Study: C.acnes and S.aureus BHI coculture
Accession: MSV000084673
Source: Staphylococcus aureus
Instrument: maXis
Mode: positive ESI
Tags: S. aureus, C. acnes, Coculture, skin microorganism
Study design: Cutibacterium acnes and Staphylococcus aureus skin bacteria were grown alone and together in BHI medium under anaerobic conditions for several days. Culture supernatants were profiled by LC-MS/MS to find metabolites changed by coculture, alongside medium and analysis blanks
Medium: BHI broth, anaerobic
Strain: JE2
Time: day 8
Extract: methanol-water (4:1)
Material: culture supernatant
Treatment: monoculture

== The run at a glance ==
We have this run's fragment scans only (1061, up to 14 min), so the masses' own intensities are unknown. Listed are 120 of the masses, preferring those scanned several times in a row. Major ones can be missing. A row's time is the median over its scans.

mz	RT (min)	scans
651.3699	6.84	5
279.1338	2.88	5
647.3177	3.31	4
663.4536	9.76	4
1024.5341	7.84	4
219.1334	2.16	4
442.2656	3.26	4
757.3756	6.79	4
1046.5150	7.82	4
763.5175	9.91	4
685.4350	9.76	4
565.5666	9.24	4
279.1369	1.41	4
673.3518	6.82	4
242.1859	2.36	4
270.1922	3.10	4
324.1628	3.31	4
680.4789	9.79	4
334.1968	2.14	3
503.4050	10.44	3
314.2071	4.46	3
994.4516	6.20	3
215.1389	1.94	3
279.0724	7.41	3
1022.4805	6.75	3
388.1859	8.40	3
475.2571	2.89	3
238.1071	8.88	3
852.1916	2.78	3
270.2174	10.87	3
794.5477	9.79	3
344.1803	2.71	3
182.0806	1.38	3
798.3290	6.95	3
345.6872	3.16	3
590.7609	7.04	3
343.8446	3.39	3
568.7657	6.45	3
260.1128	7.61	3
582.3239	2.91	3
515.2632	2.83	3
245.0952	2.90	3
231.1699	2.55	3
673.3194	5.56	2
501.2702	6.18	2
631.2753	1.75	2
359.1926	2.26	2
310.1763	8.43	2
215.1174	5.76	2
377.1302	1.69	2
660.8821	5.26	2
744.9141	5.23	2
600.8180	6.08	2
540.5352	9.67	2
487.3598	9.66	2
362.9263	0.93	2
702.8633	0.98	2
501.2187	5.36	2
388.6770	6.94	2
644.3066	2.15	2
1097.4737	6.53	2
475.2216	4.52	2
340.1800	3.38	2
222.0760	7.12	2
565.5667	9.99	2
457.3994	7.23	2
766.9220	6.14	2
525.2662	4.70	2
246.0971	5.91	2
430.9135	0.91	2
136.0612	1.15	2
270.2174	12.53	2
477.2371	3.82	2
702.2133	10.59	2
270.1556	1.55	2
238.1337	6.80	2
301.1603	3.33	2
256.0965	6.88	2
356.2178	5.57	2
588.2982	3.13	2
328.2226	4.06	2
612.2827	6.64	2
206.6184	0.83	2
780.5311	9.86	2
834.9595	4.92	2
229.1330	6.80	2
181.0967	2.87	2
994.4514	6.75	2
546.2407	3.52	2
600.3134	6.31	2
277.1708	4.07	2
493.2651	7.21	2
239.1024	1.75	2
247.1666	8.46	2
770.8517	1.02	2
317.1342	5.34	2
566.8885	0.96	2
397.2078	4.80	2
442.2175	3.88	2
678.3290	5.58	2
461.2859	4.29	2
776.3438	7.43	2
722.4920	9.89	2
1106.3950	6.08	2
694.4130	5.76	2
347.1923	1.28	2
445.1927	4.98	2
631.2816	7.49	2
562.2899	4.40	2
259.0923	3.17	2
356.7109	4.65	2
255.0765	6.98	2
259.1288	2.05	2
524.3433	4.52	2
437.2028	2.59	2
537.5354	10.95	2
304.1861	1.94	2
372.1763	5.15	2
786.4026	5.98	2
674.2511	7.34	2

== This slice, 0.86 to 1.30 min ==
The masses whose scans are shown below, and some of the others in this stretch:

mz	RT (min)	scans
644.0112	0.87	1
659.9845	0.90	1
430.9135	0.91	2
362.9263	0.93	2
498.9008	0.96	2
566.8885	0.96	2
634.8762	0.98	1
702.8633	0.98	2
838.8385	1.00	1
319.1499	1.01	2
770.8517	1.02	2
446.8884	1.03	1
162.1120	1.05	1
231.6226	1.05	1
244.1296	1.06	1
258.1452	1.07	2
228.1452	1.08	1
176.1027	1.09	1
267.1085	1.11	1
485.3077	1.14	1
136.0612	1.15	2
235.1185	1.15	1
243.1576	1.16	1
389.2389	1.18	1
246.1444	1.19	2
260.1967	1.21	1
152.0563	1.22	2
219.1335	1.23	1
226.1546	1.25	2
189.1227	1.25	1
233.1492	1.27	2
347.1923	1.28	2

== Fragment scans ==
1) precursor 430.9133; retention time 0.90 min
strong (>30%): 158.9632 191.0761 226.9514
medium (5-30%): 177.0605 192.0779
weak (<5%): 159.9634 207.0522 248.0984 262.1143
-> Likely salt cluster ion. (p = 0.95)

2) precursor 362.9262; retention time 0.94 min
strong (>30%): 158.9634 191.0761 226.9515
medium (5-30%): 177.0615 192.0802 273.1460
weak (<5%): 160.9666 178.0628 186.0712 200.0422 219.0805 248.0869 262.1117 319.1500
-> Likely salt cluster ion. (p = 0.96)

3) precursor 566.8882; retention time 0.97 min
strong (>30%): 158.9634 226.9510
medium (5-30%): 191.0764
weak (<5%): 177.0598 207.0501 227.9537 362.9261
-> Likely salt cluster ion. (p = 0.80)

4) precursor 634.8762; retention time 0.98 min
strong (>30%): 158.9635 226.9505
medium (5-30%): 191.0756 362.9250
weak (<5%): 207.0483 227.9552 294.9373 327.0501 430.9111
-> Likely salt cluster ion. (p = 0.80)

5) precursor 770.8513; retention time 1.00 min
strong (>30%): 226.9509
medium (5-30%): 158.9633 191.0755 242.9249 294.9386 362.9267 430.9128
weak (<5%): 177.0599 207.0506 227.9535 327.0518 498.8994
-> Likely salt cluster ion. A better scan would help confirm this. (p = 0.88)

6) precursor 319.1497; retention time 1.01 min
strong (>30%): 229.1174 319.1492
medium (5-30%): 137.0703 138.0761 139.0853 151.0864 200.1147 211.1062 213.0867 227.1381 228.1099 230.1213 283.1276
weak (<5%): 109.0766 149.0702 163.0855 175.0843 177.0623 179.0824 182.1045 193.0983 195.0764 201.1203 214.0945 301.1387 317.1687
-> Precursor loses C6H12O6 to 139.0853. Candidate ion formulas, none certain: C13H23N2O7+ 0.89. The first would be C13H22N2O7 as [M+H]+. If C13H23N2O7+: fragment formulas: 283.1276 C13H19N2O5+, 229.1174 C10H17N2O4+, 227.1381 C11H19N2O3+, 213.0867 C9H13N2O4+, 211.1062 C10H15N2O3+, 151.0864 C8H11N2O+, 149.0702 C8H9N2O+, 139.0853 C7H11N2O+, 137.0703 C7H9N2O+. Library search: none.

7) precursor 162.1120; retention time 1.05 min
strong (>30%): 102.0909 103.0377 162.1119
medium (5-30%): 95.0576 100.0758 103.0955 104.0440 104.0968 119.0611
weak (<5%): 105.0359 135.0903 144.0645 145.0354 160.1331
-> Tentative composition C7H16NO3+. This spectrum alone may not be enough to confirm it. (p = 0.71).
Assigned peaks:
  100.0758 C5H10NO+ (C2H6O2 lost)
  102.0909 C5H12NO+ (C2H4O2 lost)
  103.0377 C4H7O3+ (C3H9N lost)
  162.1119 C7H16NO3+ (precursor)

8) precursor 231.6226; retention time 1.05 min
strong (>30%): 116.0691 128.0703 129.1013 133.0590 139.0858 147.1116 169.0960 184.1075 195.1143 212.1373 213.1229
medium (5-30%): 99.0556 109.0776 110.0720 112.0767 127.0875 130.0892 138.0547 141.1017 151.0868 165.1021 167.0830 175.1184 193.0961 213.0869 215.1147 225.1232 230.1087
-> Formula: undetermined. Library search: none.

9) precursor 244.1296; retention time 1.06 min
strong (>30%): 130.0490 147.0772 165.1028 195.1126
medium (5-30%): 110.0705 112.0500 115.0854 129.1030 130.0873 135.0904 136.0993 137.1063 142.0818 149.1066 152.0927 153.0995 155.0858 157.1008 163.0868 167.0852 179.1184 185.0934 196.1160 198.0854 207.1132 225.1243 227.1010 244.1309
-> [M+H]+ of C10H17N3O4; a weak lead is Pro-Gln, NC(=O)CCC(NC(=O)C1CCCN1)C(=O)O or something close to it.

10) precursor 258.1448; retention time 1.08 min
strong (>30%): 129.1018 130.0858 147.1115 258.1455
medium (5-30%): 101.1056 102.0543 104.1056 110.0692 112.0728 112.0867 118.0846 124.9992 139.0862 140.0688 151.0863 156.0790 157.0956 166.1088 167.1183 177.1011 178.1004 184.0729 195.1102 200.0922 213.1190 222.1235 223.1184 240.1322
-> Tentative composition C11H20N3O4+. (p = 0.79). Likely class: Carboxylic acids and derivatives.
Assigned peaks:
  102.0543 C4H8NO2+
  104.1056 C5H14NO+
  112.0867 C5H10N3+
  129.1018 C6H13N2O+
  130.0858 C6H12NO2+
  139.0862 C7H11N2O+
  147.1115 C6H15N2O2+
  151.0863 C8H11N2O+
  157.0956 C7H13N2O2+
  177.1011 C10H13N2O+
  222.1235 C11H16N3O2+ (2 H2O lost)
  240.1322 C11H18N3O3+ (H2O lost)
  258.1455 C11H20N3O4+ (precursor)

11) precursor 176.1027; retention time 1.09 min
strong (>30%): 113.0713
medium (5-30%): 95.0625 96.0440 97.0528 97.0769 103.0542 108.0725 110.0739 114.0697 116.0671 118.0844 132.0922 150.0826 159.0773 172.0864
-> Tentative composition C6H14N3O3+. Another ion of the same compound would help confirm this. (p = 0.81).
Assigned peaks:
  96.0440 C5H6NO+
  113.0713 C5H9N2O+ (CH5NO2 lost)

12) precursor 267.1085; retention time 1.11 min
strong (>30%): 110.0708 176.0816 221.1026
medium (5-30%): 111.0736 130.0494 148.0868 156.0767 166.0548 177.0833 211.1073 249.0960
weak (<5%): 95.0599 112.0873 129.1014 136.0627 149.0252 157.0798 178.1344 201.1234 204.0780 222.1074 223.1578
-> The ion is C11H15N4O4+. (p = 1.00). Likely class: Carboxylic acids and derivatives.
Assigned peaks:
  110.0708 C5H8N3+
  130.0494 C5H8NO3+
  148.0868 C8H10N3+
  156.0767 C6H10N3O2+
  176.0816 C9H10N3O+ (C2H5NO3 lost)
  211.1073 C10H15N2O3+ (CN2O lost)
  221.1026 C10H13N4O2+ (CH2O2 lost)
  249.0960 C11H13N4O3+ (H2O lost)
Structure candidates for C11H14N4O4 [M+H]+, most likely first:
  O=C1CCC(C(=O)NC(Cc2cnc[nH]2)C(=O)O)N1 0.31
  not listed 0.69

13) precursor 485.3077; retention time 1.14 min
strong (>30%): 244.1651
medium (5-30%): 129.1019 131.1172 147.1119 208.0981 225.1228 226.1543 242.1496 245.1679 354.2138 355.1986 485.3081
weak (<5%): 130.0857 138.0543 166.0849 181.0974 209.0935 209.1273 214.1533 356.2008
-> Likely formula C22H40N6O6 ([M+H]+, ion C22H41N6O6+). (p = 0.76).
Assigned peaks:
  129.1019 C6H13N2O+
  130.0857 C6H12NO2+
  131.1172 C6H15N2O+
  147.1119 C6H15N2O2+
  225.1228 C11H17N2O3+
  226.1543 C11H20N3O2+
  242.1496 C11H20N3O3+
  244.1651 C11H22N3O3+
  485.3081 C22H41N6O6+ (precursor)

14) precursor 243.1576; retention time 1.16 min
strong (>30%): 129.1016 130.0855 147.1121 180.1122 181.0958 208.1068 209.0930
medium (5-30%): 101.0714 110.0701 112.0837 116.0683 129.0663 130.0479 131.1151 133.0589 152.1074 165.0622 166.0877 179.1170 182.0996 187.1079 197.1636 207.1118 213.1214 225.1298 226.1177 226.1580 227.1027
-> By mass alone: 110.0701 C5H8N3+. Formula: undetermined. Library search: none.

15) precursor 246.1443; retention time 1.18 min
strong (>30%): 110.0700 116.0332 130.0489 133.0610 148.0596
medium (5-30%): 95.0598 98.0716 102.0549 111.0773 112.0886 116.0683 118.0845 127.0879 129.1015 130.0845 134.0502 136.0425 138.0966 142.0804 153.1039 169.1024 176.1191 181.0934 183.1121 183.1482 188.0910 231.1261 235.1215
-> Tentative composition C10H20N3O4+. (p = 0.59).
Assigned peaks:
  95.0598 C5H7N2+
  98.0716 C4H8N3+
  102.0549 C4H8NO2+
  110.0700 C5H8N3+
  116.0332 C4H6NO3+
  129.1015 C6H13N2O+
  130.0489 C5H8NO3+
  133.0610 C4H9N2O3+
  148.0596 C5H10NO4+ (C5H10N2 lost)
  183.1121 C9H15N2O2+ (CH5NO2 lost)
  188.0910 C8H14NO4+ (C2H6N2 lost)

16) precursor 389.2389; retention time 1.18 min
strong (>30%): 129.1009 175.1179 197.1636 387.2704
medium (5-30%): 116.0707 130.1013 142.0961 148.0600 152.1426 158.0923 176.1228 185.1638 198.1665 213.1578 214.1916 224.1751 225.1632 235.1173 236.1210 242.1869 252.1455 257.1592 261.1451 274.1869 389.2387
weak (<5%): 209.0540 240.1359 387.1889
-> Likely formula C17H32N4O6 ([M+H]+, ion C17H33N4O6+). (p = 0.97). Likely class: Polypeptides.
Assigned peaks:
  116.0707 C5H10NO2+
  129.1009 C6H13N2O+
  142.0961 C6H12N3O+
  148.0600 C5H10NO4+
  152.1426 C10H18N+
  158.0923 C6H12N3O2+
  175.1179 C6H15N4O2+
  185.1638 C10H21N2O+
  197.1636 C11H21N2O+
  209.0540 C9H9N2O4+
  224.1751 C12H22N3O+
  235.1173 C10H19O6+
  257.1592 C11H21N4O3+
  261.1451 C14H19N3O2+•
  389.2387 C17H33N4O6+ (precursor)
Structure candidates for C17H32N4O6 [M+H]+, most likely first:
  Lys-Leu-Glu, CC(C)CC(NC(=O)C(N)CCCCN)C(=O)NC(CCC(=O)O)C(=O)O 0.08
  Lys-Ile-Glu, CCC(C)C(NC(=O)C(N)CCCCN)C(=O)NC(CCC(=O)O)C(=O)O 0.06
  not listed 0.86

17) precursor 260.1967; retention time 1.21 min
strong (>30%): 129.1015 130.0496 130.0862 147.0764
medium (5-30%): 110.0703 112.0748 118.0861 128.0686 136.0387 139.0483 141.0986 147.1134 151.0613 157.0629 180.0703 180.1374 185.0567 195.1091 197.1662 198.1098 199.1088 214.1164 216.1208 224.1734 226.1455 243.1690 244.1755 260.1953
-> Likely formula C12H25N3O3 ([M+H]+, ion C12H26N3O3+). (p = 0.74). Likely class: Carboxylic acids and derivatives.
Assigned peaks:
  110.0703 C5H8N3+
  112.0748 C6H10NO+
  118.0861 C5H12NO2+
  129.1015 C6H13N2O+
  130.0496 C5H8NO3+
  130.0862 C6H12NO2+
  136.0387 C7H6NO2+
  147.0764 C5H11N2O3+
  180.1374 C11H18NO+
  243.1690 C12H23N2O3+ (NH3 lost)
  260.1953 C12H26N3O3+ (precursor)

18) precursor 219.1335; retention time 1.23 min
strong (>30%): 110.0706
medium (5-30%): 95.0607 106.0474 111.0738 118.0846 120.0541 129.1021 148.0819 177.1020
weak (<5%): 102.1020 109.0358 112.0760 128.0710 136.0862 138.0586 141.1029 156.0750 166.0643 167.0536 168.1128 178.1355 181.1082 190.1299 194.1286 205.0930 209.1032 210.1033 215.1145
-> Tentative composition C9H19N2O4+. A better scan would help confirm this. Some main peaks are unassigned, so the spectrum may be mixed.

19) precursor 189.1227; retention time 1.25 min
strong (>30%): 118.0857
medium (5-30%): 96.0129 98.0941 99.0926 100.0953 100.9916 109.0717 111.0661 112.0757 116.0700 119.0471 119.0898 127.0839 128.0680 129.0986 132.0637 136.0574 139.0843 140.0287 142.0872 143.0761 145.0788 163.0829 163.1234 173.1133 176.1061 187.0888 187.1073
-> Likely formula C8H16N2O3 ([M+H]+, ion C8H17N2O3+). (p = 0.90).
Assigned peaks:
  112.0757 C6H10NO+ (C2H7NO2 lost)
  116.0700 C5H10NO2+ (C3H7NO lost)
  118.0857 C5H12NO2+ (C3H5NO lost)

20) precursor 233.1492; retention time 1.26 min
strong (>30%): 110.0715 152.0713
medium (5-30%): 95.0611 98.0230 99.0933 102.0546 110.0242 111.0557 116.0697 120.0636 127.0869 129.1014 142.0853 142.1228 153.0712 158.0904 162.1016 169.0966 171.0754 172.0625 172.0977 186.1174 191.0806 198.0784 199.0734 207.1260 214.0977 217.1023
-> Tentative composition C10H21N2O4+. A better scan would help confirm this.

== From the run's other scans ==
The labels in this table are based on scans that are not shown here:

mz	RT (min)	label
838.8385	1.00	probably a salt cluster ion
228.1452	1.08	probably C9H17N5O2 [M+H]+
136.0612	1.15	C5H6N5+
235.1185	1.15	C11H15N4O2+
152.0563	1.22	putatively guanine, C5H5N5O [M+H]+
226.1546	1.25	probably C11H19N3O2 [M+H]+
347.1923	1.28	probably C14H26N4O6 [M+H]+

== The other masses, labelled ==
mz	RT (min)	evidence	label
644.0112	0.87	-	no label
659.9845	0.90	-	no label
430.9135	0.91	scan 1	probably a salt cluster ion
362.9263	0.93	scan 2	probably a salt cluster ion
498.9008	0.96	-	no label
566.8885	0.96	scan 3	probably a salt cluster ion
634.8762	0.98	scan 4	probably a salt cluster ion
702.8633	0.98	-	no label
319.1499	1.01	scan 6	no label
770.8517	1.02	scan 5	probably a salt cluster ion
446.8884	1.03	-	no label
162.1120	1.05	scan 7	tentatively C7H16NO3+
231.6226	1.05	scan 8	no label
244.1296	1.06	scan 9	tentatively Pro-Gln or an isomer, C10H17N3O4 [M+H]+
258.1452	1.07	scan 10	tentatively C11H20N3O4+
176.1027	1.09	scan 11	tentatively C6H14N3O3+
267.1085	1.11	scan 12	C11H15N4O4+
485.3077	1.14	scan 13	probably C22H40N6O6 [M+H]+
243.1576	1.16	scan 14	no label
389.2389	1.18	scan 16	probably C17H32N4O6 [M+H]+
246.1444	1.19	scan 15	tentatively C10H20N3O4+
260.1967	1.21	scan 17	probably C12H25N3O3 [M+H]+
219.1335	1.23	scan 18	tentatively C9H19N2O4+ (the spectrum may be mixed)
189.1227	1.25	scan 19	probably C8H16N2O3 [M+H]+
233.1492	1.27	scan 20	tentatively C10H21N2O4+